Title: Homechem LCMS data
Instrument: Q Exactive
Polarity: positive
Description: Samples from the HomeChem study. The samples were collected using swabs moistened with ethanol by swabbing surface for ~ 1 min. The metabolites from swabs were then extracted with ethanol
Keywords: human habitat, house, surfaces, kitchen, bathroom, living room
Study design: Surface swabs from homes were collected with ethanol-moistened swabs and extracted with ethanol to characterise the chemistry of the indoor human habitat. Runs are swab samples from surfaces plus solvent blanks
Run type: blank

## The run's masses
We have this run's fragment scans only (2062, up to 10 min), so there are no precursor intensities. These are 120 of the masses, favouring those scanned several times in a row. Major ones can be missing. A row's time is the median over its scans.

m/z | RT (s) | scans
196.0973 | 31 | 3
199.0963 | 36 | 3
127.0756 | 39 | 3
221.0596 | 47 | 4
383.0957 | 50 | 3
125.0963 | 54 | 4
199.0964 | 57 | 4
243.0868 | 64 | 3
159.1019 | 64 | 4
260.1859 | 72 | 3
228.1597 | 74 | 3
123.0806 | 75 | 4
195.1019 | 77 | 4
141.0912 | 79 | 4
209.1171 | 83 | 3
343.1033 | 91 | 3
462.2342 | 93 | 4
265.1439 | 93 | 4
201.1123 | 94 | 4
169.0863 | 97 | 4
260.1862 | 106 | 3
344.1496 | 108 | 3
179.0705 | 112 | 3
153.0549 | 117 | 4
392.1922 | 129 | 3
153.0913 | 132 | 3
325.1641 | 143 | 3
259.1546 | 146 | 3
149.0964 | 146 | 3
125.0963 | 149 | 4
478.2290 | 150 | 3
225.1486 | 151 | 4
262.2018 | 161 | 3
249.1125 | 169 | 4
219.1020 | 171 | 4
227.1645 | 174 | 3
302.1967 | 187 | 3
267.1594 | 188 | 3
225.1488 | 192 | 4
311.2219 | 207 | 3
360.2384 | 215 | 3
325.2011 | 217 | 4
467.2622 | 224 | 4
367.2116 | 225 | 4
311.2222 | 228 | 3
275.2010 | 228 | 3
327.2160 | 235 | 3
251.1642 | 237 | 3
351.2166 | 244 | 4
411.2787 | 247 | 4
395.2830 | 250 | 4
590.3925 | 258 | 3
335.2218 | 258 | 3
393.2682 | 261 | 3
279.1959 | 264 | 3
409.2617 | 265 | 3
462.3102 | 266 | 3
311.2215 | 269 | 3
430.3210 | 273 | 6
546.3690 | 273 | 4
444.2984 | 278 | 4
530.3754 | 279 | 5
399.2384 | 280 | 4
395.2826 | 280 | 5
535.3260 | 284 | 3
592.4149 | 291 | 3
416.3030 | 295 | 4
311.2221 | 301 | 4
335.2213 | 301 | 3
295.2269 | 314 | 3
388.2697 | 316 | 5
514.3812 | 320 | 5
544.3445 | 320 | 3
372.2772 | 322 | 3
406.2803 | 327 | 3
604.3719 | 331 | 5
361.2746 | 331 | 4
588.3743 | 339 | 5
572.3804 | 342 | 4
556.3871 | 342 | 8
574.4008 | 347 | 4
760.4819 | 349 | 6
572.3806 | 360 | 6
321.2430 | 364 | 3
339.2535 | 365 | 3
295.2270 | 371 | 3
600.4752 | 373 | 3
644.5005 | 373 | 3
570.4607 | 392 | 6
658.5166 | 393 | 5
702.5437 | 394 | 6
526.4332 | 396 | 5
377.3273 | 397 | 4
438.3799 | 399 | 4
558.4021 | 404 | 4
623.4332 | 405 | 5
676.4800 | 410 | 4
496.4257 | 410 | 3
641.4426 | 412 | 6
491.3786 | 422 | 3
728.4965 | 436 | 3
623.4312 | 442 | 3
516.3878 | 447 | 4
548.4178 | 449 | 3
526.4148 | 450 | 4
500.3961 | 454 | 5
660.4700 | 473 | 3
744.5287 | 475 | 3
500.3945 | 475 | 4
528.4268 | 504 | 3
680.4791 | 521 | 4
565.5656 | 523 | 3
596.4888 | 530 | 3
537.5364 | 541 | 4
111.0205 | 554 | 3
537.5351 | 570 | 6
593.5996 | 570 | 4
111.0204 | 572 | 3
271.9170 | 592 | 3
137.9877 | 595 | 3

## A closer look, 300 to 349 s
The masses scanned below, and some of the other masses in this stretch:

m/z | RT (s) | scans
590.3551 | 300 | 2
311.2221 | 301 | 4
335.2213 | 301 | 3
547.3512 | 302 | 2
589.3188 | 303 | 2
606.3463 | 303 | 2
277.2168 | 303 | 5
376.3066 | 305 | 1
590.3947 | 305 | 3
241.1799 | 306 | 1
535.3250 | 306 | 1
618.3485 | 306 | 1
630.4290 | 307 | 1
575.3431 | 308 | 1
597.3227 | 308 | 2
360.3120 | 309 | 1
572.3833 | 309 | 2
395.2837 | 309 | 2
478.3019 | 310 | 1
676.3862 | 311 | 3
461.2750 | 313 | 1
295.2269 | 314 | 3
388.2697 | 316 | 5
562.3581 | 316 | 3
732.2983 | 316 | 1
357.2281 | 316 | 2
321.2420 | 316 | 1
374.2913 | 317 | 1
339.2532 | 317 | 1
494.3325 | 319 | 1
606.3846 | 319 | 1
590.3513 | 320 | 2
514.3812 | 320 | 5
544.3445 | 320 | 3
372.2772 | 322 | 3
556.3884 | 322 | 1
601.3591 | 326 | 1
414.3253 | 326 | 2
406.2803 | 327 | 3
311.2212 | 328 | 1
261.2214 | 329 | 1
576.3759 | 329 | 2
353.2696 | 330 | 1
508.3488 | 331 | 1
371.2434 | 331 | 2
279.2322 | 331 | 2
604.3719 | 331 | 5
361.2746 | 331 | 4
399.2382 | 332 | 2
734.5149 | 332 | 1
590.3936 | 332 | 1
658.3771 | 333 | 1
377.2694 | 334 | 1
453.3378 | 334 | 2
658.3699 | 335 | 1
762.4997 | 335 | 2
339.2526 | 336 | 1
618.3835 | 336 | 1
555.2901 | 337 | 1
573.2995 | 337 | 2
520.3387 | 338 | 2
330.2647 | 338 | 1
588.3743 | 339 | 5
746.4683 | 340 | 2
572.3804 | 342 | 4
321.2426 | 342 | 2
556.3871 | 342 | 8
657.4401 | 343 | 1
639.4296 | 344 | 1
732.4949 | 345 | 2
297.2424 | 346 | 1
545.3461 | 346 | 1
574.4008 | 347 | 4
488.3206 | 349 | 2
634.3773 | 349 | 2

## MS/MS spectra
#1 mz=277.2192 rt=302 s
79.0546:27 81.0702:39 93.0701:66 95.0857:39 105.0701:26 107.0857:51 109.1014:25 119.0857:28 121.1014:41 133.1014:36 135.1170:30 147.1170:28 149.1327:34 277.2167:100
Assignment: Best ion formula, uncertain: C18H29O2+. Estimated probability 0.80.
Peak formulas, by exact mass:
79.0546 C6H7+ (C12H22O2 lost)
81.0702 C6H9+ (C12H20O2 lost)
93.0701 C7H9+ (C11H20O2 lost)
95.0857 C7H11+ (C11H18O2 lost)
105.0701 C8H9+ (C10H20O2 lost)
107.0857 C8H11+ (C10H18O2 lost)
109.1014 C8H13+ (C10H16O2 lost)
119.0857 C9H11+ (C9H18O2 lost)
135.1170 C10H15+ (C8H14O2 lost)
149.1327 C11H17+ (C7H12O2 lost)
277.2167 precursor

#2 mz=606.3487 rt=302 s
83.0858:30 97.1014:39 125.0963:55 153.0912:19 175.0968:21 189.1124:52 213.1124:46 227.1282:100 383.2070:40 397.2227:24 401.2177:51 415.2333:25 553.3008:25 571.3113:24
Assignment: Best ion formula, uncertain: C29H52NO12+.
Peak formulas, by exact mass:
83.0858 C6H11+
97.1014 C7H13+
153.0912 C9H13O2+
175.0968 C8H15O4+
189.1124 C9H17O4+
213.1124 C11H17O4+
227.1282 C12H19O4+
383.2070 C20H31O7+
397.2227 C21H33O7+
401.2177 C20H33O8+
415.2333 C21H35O8+ (C8H17NO4 lost)
553.3008 C29H45O10+ (2 H2O + NH3 lost)
571.3113 C29H47O11+ (H2O + NH3 lost)

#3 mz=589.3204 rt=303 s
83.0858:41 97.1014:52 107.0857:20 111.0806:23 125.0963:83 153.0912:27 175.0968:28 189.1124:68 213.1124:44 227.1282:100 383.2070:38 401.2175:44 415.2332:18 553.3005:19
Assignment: Best ion formula, uncertain: C29H49O12+.
Peak formulas, by exact mass:
83.0858 C6H11+
97.1014 C7H13+
107.0857 C8H11+
111.0806 C7H11O+
153.0912 C9H13O2+
175.0968 C8H15O4+
189.1124 C9H17O4+
213.1124 C11H17O4+
227.1282 C12H19O4+
383.2070 C20H31O7+
401.2175 C20H33O8+ (C9H16O4 lost)
415.2332 C21H35O8+ (C8H14O4 lost)
553.3005 C29H45O10+ (2 H2O lost)

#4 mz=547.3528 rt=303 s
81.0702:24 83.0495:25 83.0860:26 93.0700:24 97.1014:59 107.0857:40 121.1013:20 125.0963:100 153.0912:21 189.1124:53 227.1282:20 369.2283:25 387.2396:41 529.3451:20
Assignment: By mass alone: 107.0857 C8H11+, 97.1014 C7H13+, 93.0700 C7H9+, 83.0860 C6H11+, 83.0495 C5H7O+, 81.0702 C6H9+. Formula candidates: C34H47N2O4+ 0.48.

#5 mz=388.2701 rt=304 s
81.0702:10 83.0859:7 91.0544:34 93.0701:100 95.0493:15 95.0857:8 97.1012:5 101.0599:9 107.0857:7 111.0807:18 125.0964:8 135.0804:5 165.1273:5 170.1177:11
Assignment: Best ion formula, uncertain: C20H38NO6+. A better scan would help confirm this. Estimated probability 0.90.
Peak formulas, by exact mass:
81.0702 C6H9+
83.0859 C6H11+
91.0544 C7H7+
93.0701 C7H9+
95.0493 C6H7O+
95.0857 C7H11+
97.1012 C7H13+
101.0599 C5H9O2+
107.0857 C8H11+
111.0807 C7H11O+
165.1273 C11H17O+
170.1177 C9H16NO2+

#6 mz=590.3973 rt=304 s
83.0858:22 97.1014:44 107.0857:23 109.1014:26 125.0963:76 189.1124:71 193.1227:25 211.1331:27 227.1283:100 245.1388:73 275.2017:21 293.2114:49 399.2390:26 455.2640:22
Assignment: By mass alone: 109.1014 C8H13+, 107.0857 C8H11+, 97.1014 C7H13+, 83.0858 C6H11+. Formula candidates: C34H57NO5P+ 0.19.

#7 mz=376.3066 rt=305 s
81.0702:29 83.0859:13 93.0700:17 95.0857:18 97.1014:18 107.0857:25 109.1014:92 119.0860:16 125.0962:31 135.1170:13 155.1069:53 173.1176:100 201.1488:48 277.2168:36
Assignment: Ion C20H42NO5+, likely [M+NH4]+ of C20H38O5; structure open. Estimated probability 0.91.
Peak formulas, by exact mass:
81.0702 C6H9+
83.0859 C6H11+
93.0700 C7H9+
95.0857 C7H11+
97.1014 C7H13+
107.0857 C8H11+
109.1014 C8H13+
119.0860 C9H11+
135.1170 C10H15+
155.1069 C9H15O2+
173.1176 C9H17O3+
201.1488 C11H21O3+ (C9H21NO2 lost)
277.2168 C18H29O2+

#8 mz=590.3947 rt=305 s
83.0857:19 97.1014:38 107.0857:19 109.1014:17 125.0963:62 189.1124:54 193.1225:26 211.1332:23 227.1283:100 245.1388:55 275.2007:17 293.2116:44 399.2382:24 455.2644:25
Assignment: By mass alone: 109.1014 C8H13+, 107.0857 C8H11+, 97.1014 C7H13+, 83.0857 C6H11+.

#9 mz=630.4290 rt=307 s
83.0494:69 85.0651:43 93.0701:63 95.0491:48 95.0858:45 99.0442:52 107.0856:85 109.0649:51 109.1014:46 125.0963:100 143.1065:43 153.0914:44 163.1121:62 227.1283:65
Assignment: By mass alone: 163.1121 C11H15O+, 109.1014 C8H13+, 109.0649 C7H9O+, 107.0856 C8H11+, 99.0442 C5H7O2+, 95.0858 C7H11+, 93.0701 C7H9+, 85.0651 C5H9O+, 83.0494 C5H7O+. Formula candidates: C37H61NO5P+ 0.24.

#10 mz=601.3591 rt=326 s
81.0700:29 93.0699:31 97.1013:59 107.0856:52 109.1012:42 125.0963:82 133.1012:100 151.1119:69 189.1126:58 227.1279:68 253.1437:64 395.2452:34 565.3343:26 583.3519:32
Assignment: Level 4: C31H52O11 | [M+H]+.
Peak formulas, by exact mass:
81.0700 C6H9+
93.0699 C7H9+
97.1013 C7H13+
107.0856 C8H11+
109.1012 C8H13+
151.1119 C10H15O+
189.1126 C9H17O4+
227.1279 C12H19O4+
253.1437 C14H21O4+
395.2452 C22H35O6+

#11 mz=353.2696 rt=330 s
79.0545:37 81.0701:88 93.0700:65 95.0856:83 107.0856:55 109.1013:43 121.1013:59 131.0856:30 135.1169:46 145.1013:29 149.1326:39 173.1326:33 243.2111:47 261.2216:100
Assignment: Tentatively the lipid MG 18:3 (C21H36O4, [M+H]+). Estimated probability 0.57.
Peak formulas, by exact mass:
79.0545 C6H7+
81.0701 C6H9+
93.0700 C7H9+
95.0856 C7H11+
107.0856 C8H11+
109.1013 C8H13+
131.0856 C10H11+
135.1169 C10H15+
149.1326 C11H17+
173.1326 C13H17+
243.2111 C18H27+
261.2216 C18H29O+ (C3H8O3 lost)

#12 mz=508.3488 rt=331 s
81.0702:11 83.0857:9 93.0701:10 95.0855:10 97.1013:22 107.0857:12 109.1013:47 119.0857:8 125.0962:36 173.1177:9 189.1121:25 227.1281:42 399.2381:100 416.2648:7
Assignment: Best ion formula, uncertain: C25H50NO9+. Estimated probability 0.62.
Peak formulas, by exact mass:
81.0702 C6H9+
83.0857 C6H11+
93.0701 C7H9+
95.0855 C7H11+
97.1013 C7H13+
107.0857 C8H11+
109.1013 C8H13+
119.0857 C9H11+
173.1177 C9H17O3+
189.1121 C9H17O4+
227.1281 C12H19O4+

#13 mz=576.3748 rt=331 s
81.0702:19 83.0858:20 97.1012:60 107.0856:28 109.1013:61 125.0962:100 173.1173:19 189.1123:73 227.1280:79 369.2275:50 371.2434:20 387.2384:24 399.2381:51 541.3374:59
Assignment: Best ion formula, uncertain: C29H54NO10+.
Peak formulas, by exact mass:
81.0702 C6H9+
83.0858 C6H11+
97.1012 C7H13+
107.0856 C8H11+
109.1013 C8H13+
173.1173 C9H17O3+
189.1123 C9H17O4+
227.1280 C12H19O4+
369.2275 C20H33O6+
371.2434 C20H35O6+
387.2384 C20H35O7+ (C9H19NO3 lost)
399.2381 C21H35O7+ (C8H19NO3 lost)
541.3374 C29H49O9+ (H2O + NH3 lost)

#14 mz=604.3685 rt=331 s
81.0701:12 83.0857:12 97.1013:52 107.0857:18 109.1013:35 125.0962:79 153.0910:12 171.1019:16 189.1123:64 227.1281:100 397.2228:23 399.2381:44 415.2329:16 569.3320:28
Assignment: Best ion formula, uncertain: C30H54NO11+.
Peak formulas, by exact mass:
81.0701 C6H9+
83.0857 C6H11+
97.1013 C7H13+
107.0857 C8H11+
109.1013 C8H13+
153.0910 C9H13O2+
171.1019 C9H15O3+
189.1123 C9H17O4+
227.1281 C12H19O4+
397.2228 C21H33O7+
399.2381 C21H35O7+
415.2329 C21H35O8+ (C9H19NO3 lost)
569.3320 C30H49O10+ (H2O + NH3 lost)

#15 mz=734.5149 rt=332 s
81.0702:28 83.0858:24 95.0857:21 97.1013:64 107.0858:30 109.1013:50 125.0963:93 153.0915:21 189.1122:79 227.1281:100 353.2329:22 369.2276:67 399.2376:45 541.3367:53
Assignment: By mass alone: 109.1013 C8H13+, 107.0858 C8H11+, 97.1013 C7H13+, 95.0857 C7H11+, 83.0858 C6H11+, 81.0702 C6H9+.

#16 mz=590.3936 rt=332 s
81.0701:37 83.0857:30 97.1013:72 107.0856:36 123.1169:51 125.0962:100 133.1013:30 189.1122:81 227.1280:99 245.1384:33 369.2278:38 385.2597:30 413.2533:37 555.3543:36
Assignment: Neutral losses: H2O + NH3 to 555.3543. By mass alone: 123.1169 C9H15+, 107.0856 C8H11+, 97.1013 C7H13+, 83.0857 C6H11+, 81.0701 C6H9+. Formula candidates: C30H56NO10+ 0.15.

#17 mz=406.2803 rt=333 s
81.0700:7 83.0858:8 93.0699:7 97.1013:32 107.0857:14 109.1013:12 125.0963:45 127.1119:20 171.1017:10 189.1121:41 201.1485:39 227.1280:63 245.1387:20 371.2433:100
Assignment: Best ion formula, uncertain: C20H40NO7+.
Peak formulas, by exact mass:
81.0700 C6H9+
83.0858 C6H11+
93.0699 C7H9+
97.1013 C7H13+
107.0857 C8H11+
109.1013 C8H13+
127.1119 C8H15O+
171.1017 C9H15O3+
189.1121 C9H17O4+
201.1485 C11H21O3+
245.1387 C12H21O5+ (C8H19NO2 lost)
371.2433 C20H35O6+ (H2O + NH3 lost)

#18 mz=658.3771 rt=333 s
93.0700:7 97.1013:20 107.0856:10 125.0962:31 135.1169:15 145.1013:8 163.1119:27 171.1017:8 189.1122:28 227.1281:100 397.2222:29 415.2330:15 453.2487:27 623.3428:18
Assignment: Best ion formula, uncertain: C33H56NO12+. A better scan would help confirm this. Estimated probability 0.68.
Peak formulas, by exact mass:
93.0700 C7H9+
97.1013 C7H13+
107.0856 C8H11+
135.1169 C10H15+
163.1119 C11H15O+
171.1017 C9H15O3+
189.1122 C9H17O4+
227.1281 C12H19O4+
397.2222 C21H33O7+
415.2330 C21H35O8+
453.2487 C24H37O8+
623.3428 C33H51O11+ (H2O + NH3 lost)

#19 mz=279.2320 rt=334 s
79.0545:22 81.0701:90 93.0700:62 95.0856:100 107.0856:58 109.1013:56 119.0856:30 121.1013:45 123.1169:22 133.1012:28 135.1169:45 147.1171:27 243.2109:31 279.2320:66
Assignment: Ion formula C18H31O2+; adduct and structure open. Estimated probability 1.00. Likely class: Fatty Acyls.
Peak formulas, by exact mass:
79.0545 C6H7+
81.0701 C6H9+ (C12H22O2 lost)
93.0700 C7H9+ (C11H22O2 lost)
95.0856 C7H11+ (C11H20O2 lost)
107.0856 C8H11+ (C10H20O2 lost)
109.1013 C8H13+ (C10H18O2 lost)
119.0856 C9H11+ (C9H20O2 lost)
123.1169 C9H15+ (C9H16O2 lost)
135.1169 C10H15+ (C8H16O2 lost)
243.2109 C18H27+ (2 H2O lost)
279.2320 precursor

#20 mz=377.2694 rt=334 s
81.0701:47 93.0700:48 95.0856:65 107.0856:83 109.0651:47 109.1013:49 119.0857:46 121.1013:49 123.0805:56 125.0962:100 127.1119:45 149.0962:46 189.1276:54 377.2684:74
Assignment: Best ion formula, uncertain: C23H37O4+. A better scan would help confirm this. Estimated probability 0.80.
Peak formulas, by exact mass:
81.0701 C6H9+
93.0700 C7H9+
95.0856 C7H11+
107.0856 C8H11+
109.0651 C7H9O+
109.1013 C8H13+
119.0857 C9H11+
127.1119 C8H15O+
189.1276 C13H17O+ (C10H20O3 lost)
377.2684 precursor

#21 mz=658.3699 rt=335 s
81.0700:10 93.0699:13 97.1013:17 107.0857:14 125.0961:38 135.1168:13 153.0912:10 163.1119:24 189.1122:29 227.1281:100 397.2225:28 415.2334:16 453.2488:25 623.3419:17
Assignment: By mass alone: 135.1168 C10H15+, 107.0857 C8H11+, 97.1013 C7H13+, 93.0699 C7H9+, 81.0700 C6H9+.

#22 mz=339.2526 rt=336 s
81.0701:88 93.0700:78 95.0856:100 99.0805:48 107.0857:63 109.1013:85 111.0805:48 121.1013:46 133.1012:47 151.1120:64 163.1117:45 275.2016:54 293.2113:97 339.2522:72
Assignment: Tentatively the lipid FA 18:3;O2 ethyl ester (C20H34O4, [M+H]+). Estimated probability 0.51.
Peak formulas, by exact mass:
81.0701 C6H9+
93.0700 C7H9+
95.0856 C7H11+
99.0805 C6H11O+
107.0857 C8H11+
109.1013 C8H13+
111.0805 C7H11O+
151.1120 C10H15O+ (C10H20O3 lost)
163.1117 C11H15O+ (C9H20O3 lost)
275.2016 C18H27O2+
293.2113 C18H29O3+ (C2H6O lost)
339.2522 precursor

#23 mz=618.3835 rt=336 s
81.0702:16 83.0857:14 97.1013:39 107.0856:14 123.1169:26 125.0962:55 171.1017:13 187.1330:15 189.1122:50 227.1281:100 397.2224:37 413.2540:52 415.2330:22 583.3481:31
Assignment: Best ion formula, uncertain: C31H56NO11+.
Peak formulas, by exact mass:
81.0702 C6H9+
83.0857 C6H11+
97.1013 C7H13+
107.0856 C8H11+
123.1169 C9H15+
171.1017 C9H15O3+
187.1330 C10H19O3+
189.1122 C9H17O4+
227.1281 C12H19O4+
397.2224 C21H33O7+
413.2540 C22H37O7+
415.2330 C21H35O8+
583.3481 C31H51O10+ (H2O + NH3 lost)

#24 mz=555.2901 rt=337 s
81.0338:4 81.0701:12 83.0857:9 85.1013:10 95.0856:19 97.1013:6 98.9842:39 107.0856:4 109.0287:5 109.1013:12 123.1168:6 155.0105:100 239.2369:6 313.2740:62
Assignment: Probably LPI 16:0, C25H49O12P, as [M+H-H2O]+. Estimated probability 0.81.
Peak formulas, by exact mass:
81.0338 C5H5O+
81.0701 C6H9+
83.0857 C6H11+
85.1013 C6H13+
95.0856 C7H11+
97.1013 C7H13+
98.9842 H4O4P+
107.0856 C8H11+
109.0287 C6H5O2+
109.1013 C8H13+
123.1168 C9H15+
155.0105 C3H8O5P+
239.2369 C16H31O+
313.2740 C19H37O3+

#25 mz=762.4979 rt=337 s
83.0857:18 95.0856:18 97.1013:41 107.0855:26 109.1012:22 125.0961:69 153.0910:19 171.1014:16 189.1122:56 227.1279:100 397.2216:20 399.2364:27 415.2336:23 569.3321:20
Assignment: Ion C39H72NO13+, likely [M+NH4]+ of C39H68O13; structure open. Estimated probability 0.73.
Peak formulas, by exact mass:
83.0857 C6H11+
95.0856 C7H11+
97.1013 C7H13+
107.0855 C8H11+
109.1012 C8H13+
153.0910 C9H13O2+
171.1014 C9H15O3+
189.1122 C9H17O4+
227.1279 C12H19O4+
397.2216 C21H33O7+
399.2364 C21H35O7+
415.2336 C21H35O8+

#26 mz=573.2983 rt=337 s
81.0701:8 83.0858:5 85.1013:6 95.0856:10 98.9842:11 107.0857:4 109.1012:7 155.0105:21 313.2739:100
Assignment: Comes out with scan 24, and together they fit one molecule, C25H49O12P, as [M+H-H2O]+ there and [M+H]+ here. From this scan alone: By mass alone: 109.1012 C8H13+, 95.0856 C7H11+, 85.1013 C6H13+, 81.0701 C6H9+. Formula candidates: C32H46O7P+ 0.37.

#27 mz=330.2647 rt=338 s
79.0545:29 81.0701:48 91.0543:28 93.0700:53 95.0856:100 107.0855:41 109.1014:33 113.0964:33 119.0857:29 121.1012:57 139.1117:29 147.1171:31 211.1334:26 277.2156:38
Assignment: Tentatively CCCCCC1OC1CC1OC1CCCCCCCC(=O)O or a related isomer (C18H32O4, [M+NH4]+). Estimated probability 0.51.
Peak formulas, by exact mass:
79.0545 C6H7+
81.0701 C6H9+
91.0543 C7H7+
93.0700 C7H9+
95.0856 C7H11+
107.0855 C8H11+
109.1014 C8H13+
113.0964 C7H13O+
119.0857 C9H11+
139.1117 C9H15O+ (C9H21NO3 lost)
277.2156 C18H29O2+ (2 H2O + NH3 lost)
Candidates for C18H32O4 [M+NH4]+, with the chance of each:
CCCCCC1OC1CC1OC1CCCCCCCC(=O)O 0.41
none of these 0.59

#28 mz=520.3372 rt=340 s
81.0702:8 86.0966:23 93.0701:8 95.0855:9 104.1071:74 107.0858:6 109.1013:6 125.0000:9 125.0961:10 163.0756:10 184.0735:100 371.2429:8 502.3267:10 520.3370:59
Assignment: By mass alone: 109.1013 C8H13+, 107.0858 C8H11+, 104.1071 C5H14NO+, 95.0855 C7H11+, 93.0701 C7H9+, 86.0966 C5H12N+, 81.0702 C6H9+. Formula candidates: C28H46N3O6+ 0.33.

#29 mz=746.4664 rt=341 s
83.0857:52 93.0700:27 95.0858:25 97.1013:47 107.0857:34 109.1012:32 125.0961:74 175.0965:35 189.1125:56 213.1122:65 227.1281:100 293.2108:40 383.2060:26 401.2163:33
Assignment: By mass alone: 109.1012 C8H13+, 107.0857 C8H11+, 97.1013 C7H13+, 95.0858 C7H11+, 93.0700 C7H9+, 83.0857 C6H11+. Formula candidates: C38H68NO13+ 0.11; C45H64NO8+ 0.08.

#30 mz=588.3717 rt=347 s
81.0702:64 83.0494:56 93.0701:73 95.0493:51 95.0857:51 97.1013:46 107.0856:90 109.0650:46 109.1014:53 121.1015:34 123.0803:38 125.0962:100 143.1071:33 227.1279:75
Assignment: Ion C30H54NO10+, likely [M+NH4]+ of C30H50O10; structure open. Estimated probability 0.80.
Peak formulas, by exact mass:
81.0702 C6H9+
83.0494 C5H7O+
93.0701 C7H9+
95.0493 C6H7O+
95.0857 C7H11+
97.1013 C7H13+
107.0856 C8H11+
109.0650 C7H9O+
109.1014 C8H13+
143.1071 C8H15O2+
227.1279 C12H19O4+

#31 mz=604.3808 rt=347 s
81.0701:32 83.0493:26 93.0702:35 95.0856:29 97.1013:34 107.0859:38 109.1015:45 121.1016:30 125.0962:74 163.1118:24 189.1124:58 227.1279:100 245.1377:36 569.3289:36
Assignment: By mass alone: 109.1015 C8H13+, 107.0859 C8H11+, 97.1013 C7H13+, 95.0856 C7H11+, 93.0702 C7H9+, 83.0493 C5H7O+, 81.0701 C6H9+.

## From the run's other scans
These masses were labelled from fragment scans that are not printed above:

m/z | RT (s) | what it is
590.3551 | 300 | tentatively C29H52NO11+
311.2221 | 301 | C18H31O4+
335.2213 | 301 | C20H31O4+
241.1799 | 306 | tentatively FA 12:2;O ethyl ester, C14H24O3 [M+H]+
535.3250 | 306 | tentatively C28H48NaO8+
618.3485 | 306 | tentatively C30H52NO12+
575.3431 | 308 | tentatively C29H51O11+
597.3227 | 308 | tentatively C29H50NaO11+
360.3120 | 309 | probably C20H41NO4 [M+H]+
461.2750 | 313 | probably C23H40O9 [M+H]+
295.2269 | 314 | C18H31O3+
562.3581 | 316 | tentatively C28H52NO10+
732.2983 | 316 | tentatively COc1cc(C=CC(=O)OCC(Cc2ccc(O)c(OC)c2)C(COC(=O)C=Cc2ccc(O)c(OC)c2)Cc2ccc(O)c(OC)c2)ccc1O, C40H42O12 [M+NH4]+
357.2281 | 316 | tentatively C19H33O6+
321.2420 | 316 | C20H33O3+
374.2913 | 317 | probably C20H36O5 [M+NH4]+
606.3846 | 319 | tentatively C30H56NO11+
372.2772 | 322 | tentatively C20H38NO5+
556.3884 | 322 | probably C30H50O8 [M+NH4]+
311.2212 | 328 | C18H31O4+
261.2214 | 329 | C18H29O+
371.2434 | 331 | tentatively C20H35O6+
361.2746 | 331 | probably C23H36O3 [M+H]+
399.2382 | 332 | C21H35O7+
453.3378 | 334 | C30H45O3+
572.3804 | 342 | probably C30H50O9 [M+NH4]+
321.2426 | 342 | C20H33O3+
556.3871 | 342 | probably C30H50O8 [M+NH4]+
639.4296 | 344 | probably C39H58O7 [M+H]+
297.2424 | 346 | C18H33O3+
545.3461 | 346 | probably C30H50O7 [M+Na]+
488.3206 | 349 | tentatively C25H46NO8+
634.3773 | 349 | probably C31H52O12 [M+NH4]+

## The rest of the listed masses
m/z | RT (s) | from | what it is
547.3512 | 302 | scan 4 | unknown
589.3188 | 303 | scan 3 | tentatively C29H49O12+
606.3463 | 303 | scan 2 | tentatively C29H52NO12+
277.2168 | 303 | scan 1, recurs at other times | tentatively C18H29O2+ (perhaps background, or a peak's tail)
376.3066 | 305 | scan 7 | probably C20H38O5 [M+NH4]+
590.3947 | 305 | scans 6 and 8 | unknown
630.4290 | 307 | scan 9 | unknown
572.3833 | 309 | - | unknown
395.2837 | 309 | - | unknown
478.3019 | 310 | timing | probably [M+NH4]+ of the molecule that gives 461.2750 (C23H40O9)
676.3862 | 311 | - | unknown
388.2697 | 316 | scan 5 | tentatively C20H38NO6+
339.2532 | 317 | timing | probably [M+H-H2O]+ of the molecule that gives 374.2913 (C20H36O5)
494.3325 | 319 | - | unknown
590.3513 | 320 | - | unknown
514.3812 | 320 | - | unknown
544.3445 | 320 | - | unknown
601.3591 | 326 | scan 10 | probably C31H52O11 [M+H]+
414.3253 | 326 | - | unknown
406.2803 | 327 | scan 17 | tentatively C20H40NO7+
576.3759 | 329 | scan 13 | tentatively C29H54NO10+
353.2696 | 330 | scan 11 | tentatively MG 18:3, C21H36O4 [M+H]+
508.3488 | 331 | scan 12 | tentatively C25H50NO9+
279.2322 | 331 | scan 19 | C18H31O2+
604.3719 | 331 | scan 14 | tentatively C30H54NO11+
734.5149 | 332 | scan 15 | unknown
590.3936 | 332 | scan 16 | unknown
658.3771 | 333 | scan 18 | tentatively C33H56NO12+
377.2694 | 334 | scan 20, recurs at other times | tentatively C23H37O4+ (perhaps background, or a peak's tail)
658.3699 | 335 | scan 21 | unknown
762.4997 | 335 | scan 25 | probably C39H68O13 [M+NH4]+
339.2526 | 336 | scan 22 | tentatively FA 18:3;O2 ethyl ester, C20H34O4 [M+H]+
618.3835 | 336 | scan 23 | tentatively C31H56NO11+
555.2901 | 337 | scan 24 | likely LPI 16:0, C25H49O12P [M+H-H2O]+
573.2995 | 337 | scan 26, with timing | probably [M+H]+ of the molecule that gives 555.2901 (likely LPI 16:0)
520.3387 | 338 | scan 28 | unknown
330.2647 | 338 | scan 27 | tentatively CCCCCC1OC1CC1OC1CCCCCCCC(=O)O or an isomer, C18H32O4 [M+NH4]+
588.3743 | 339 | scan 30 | probably C30H50O10 [M+NH4]+
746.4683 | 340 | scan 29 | unknown
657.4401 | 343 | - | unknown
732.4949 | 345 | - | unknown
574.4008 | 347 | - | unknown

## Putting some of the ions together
- At 313 s, 2 masses probably come from one molecule, C23H40O9: 461.2750 [M+H]+ and 478.3019 [M+NH4]+.
- At 317 s, 2 masses probably come from one molecule, C20H36O5: 374.2913 [M+NH4]+ and 339.2532 [M+H-H2O]+.
- At 337 s, 2 masses probably come from one molecule, likely LPI 16:0 (C25H49O12P): 555.2901 [M+H-H2O]+ and 573.2995 [M+H]+.